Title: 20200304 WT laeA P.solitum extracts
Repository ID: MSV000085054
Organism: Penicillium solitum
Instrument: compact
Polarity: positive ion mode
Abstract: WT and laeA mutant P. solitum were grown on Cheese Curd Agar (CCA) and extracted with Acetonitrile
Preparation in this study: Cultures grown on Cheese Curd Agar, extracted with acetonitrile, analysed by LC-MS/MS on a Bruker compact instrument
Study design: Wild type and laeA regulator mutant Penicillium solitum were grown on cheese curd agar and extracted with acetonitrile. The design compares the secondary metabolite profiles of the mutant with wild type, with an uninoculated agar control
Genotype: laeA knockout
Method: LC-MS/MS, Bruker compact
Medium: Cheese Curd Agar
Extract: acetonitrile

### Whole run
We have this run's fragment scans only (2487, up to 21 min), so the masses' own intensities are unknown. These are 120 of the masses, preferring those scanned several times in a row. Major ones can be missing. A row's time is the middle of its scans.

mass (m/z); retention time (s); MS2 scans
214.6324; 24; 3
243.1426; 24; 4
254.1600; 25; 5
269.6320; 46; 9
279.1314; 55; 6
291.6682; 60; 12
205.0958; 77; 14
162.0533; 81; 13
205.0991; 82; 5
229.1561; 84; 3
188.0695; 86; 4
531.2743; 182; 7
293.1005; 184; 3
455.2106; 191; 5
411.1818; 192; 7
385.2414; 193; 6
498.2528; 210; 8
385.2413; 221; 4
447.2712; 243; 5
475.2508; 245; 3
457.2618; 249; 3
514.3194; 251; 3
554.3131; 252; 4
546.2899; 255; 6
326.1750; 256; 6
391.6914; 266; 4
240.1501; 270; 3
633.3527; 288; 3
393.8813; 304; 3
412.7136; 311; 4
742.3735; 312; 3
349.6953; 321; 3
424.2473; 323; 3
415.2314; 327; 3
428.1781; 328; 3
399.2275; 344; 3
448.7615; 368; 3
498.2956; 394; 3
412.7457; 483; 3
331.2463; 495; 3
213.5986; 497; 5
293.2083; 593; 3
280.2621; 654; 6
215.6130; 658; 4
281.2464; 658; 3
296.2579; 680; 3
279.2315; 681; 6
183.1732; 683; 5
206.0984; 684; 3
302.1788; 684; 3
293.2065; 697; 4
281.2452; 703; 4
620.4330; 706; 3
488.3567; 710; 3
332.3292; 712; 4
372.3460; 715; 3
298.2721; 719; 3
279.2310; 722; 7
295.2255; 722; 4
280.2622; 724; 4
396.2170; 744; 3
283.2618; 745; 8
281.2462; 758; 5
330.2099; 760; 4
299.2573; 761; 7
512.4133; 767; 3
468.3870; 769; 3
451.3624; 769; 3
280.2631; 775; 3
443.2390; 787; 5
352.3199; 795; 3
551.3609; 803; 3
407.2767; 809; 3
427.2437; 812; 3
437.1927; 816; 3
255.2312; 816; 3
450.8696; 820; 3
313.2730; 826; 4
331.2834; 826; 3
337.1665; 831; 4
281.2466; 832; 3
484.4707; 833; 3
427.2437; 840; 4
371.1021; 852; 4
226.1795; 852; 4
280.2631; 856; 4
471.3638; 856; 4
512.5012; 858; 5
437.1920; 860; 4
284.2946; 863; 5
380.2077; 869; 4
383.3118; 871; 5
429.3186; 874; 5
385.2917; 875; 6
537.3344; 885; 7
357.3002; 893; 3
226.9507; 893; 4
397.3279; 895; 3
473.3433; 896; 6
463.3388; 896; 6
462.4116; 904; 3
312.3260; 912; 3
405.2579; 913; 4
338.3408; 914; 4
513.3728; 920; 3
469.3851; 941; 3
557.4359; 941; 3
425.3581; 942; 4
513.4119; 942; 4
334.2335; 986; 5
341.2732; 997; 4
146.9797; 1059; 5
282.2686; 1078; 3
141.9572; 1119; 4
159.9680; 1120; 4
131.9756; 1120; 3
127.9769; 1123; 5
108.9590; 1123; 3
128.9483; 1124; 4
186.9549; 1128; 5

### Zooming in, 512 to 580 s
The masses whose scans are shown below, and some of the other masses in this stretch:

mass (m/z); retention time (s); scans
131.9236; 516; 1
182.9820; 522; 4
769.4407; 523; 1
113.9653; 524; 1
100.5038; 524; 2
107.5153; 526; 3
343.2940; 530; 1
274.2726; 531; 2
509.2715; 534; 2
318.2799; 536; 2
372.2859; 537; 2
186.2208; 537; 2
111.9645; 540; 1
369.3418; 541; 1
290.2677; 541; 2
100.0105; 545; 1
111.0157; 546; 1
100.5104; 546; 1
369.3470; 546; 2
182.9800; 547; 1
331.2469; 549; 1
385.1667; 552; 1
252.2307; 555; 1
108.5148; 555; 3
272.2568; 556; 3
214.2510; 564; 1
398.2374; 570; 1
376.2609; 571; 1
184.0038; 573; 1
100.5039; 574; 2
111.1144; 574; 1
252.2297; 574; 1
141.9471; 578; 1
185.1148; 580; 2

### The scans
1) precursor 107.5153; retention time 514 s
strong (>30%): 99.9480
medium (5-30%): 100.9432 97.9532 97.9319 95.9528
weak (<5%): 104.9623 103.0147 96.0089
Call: Likely inorganic or metal-containing ion.

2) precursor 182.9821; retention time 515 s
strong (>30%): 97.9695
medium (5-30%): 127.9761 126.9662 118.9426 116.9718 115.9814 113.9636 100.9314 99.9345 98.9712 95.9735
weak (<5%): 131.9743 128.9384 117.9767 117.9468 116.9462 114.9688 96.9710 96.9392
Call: Likely inorganic or metal-containing ion.

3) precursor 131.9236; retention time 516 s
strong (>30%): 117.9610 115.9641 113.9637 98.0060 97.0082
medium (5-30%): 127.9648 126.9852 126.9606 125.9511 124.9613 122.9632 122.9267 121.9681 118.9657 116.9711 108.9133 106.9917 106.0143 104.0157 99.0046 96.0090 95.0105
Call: Likely inorganic or metal-containing ion.

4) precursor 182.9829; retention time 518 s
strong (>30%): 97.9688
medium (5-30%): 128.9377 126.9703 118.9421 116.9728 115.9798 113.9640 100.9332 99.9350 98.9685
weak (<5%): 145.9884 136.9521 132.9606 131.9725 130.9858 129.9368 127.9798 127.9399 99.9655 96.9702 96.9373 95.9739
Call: Likely inorganic or metal-containing ion.

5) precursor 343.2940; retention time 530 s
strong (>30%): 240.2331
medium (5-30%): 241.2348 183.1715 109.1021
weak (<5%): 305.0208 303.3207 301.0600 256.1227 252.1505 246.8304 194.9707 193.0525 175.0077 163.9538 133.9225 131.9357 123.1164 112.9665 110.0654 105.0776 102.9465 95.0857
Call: The ion is C19H39N2O3+. Class: Carboxylic acids and derivatives.
Peak formulas, by exact mass: 95.0857 C7H11+ | 109.1021 C8H13+ | 240.2331 C15H30NO+

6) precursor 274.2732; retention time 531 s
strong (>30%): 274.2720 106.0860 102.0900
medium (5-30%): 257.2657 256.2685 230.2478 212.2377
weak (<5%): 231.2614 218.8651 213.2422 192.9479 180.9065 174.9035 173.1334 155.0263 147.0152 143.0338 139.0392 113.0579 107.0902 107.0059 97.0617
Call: Tentative composition C16H36NO2+.
Peak formulas, by exact mass: 102.0900 C5H12NO+ | 106.0860 C4H12NO2+ | 212.2377 C14H30N+ loss of C2H6O2 | 230.2478 C14H32NO+ loss of C2H4O | 274.2720 C16H36NO2+ precursor

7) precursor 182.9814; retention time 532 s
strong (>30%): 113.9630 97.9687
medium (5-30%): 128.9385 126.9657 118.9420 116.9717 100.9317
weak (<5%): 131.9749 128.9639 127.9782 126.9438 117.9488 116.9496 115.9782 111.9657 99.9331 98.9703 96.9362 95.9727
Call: Likely inorganic or metal-containing ion.

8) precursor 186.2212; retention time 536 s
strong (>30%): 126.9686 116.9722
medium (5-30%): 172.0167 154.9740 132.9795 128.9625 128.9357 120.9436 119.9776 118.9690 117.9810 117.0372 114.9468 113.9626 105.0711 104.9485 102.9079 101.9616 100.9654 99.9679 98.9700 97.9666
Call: Tentative composition C12H28N+. Some main peaks are unassigned, so the spectrum may be mixed.

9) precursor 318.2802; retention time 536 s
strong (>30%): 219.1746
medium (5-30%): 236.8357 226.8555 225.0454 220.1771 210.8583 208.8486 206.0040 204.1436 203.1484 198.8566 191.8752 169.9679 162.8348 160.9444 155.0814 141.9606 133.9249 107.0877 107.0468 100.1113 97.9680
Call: Tentative composition C21H36NO+.
Peak formulas, by exact mass: 100.1113 C6H14N+ | 219.1746 C15H23O+ loss of C6H13N

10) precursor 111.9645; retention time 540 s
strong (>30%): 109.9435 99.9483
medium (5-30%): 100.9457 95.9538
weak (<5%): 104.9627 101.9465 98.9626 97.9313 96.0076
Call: Likely inorganic or metal-containing ion.

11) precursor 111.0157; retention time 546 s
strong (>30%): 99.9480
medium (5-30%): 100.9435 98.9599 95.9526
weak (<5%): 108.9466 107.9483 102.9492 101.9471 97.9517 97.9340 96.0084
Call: Likely inorganic or metal-containing ion.

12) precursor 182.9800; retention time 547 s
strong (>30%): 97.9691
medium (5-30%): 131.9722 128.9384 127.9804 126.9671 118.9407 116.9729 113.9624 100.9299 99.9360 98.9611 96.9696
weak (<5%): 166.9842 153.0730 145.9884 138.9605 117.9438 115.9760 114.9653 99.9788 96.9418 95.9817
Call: Likely inorganic or metal-containing ion.

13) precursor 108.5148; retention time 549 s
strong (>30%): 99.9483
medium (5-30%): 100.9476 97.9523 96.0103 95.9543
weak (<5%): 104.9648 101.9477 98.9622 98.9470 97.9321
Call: Likely inorganic or metal-containing ion.

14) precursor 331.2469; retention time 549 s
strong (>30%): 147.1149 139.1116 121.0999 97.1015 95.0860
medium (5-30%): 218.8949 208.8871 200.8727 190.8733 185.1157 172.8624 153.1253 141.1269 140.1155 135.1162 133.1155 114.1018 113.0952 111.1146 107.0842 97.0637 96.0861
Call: Tentative composition C18H35O5+.
Peak formulas, by exact mass: 95.0860 C7H11+ | 97.0637 C6H9O+ | 97.1015 C7H13+ | 107.0842 C8H11+ | 113.0952 C7H13O+ | 121.0999 C9H13+ | 135.1162 C10H15+ | 139.1116 C9H15O+ | 141.1269 C9H17O+ | 185.1157 C10H17O3+

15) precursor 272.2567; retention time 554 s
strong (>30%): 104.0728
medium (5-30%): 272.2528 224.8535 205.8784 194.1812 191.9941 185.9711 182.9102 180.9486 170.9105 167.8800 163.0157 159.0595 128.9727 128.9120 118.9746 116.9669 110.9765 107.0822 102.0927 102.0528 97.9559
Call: Tentative composition C16H34NO2+. A better scan would help confirm this. Some main peaks are unassigned, so the spectrum may be mixed.

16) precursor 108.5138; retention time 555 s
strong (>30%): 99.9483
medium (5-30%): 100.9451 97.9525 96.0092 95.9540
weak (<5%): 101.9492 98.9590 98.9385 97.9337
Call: Likely inorganic or metal-containing ion.

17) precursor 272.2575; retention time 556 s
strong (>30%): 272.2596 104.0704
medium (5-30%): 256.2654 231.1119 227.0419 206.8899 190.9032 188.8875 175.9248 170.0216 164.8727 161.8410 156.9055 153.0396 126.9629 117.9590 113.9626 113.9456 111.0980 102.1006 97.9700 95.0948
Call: Tentative composition C16H34NO2+. Some main peaks are unassigned, so the spectrum may be mixed.

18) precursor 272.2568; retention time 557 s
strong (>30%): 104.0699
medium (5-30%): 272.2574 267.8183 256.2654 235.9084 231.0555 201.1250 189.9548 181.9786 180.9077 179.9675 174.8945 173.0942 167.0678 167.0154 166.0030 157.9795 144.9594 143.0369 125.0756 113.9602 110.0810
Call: Tentative composition C16H34NO2+.

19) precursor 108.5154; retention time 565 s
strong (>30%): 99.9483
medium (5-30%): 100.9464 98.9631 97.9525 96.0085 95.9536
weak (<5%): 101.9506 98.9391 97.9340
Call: Likely inorganic or metal-containing ion.

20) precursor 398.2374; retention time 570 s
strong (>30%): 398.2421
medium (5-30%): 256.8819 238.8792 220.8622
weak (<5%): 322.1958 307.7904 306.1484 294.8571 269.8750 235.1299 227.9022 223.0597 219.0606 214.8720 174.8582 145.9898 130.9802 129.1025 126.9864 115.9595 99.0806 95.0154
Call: Tentative composition C21H33N3NaO3+. Another ion of the same compound would help confirm this.

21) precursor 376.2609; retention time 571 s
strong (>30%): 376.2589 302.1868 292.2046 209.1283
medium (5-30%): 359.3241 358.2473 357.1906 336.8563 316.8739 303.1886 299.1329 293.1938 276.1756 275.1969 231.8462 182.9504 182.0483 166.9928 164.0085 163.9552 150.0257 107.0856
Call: Tentative composition C21H34N3O3+. A better scan would help confirm this.

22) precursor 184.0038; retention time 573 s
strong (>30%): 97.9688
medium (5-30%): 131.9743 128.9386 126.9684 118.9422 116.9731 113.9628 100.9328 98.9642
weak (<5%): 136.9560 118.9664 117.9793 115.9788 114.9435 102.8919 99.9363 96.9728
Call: Likely inorganic or metal-containing ion.

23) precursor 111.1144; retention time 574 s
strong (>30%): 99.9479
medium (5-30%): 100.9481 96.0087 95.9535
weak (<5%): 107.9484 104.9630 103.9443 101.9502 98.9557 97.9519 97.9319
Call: Likely inorganic or metal-containing ion.

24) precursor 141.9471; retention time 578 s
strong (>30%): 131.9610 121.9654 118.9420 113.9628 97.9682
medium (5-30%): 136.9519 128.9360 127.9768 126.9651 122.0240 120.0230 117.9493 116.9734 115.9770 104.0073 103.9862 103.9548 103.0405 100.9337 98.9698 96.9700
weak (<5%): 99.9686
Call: Likely inorganic or metal-containing ion.

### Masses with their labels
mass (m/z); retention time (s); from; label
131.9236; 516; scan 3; probably an inorganic or metal-containing ion
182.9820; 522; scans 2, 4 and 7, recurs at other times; probably an inorganic or metal-containing ion (perhaps background, or a peak's tail)
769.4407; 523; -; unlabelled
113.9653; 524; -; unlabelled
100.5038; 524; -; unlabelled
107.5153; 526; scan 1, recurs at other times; probably an inorganic or metal-containing ion (perhaps background, or a peak's tail)
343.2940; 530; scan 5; C19H39N2O3+
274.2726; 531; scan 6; tentatively C16H36NO2+
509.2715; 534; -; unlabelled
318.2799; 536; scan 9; tentatively C21H36NO+
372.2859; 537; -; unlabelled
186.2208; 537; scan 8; tentatively C12H28N+ (the spectrum may be mixed)
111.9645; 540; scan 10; probably an inorganic or metal-containing ion
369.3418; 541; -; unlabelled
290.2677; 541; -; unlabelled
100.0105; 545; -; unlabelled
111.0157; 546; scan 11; probably an inorganic or metal-containing ion
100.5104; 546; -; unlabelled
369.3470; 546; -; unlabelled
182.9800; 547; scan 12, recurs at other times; probably an inorganic or metal-containing ion (perhaps background, or a peak's tail)
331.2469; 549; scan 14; tentatively C18H35O5+
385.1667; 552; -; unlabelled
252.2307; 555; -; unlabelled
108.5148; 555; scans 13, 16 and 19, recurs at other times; probably an inorganic or metal-containing ion (perhaps background, or a peak's tail)
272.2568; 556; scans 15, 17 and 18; tentatively C16H34NO2+ (the spectrum may be mixed)
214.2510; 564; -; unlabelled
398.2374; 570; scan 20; tentatively C21H33N3NaO3+
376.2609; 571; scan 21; tentatively C21H34N3O3+
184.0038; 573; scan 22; probably an inorganic or metal-containing ion
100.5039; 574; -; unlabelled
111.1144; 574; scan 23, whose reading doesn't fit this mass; unlabelled
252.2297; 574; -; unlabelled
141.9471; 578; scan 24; probably an inorganic or metal-containing ion
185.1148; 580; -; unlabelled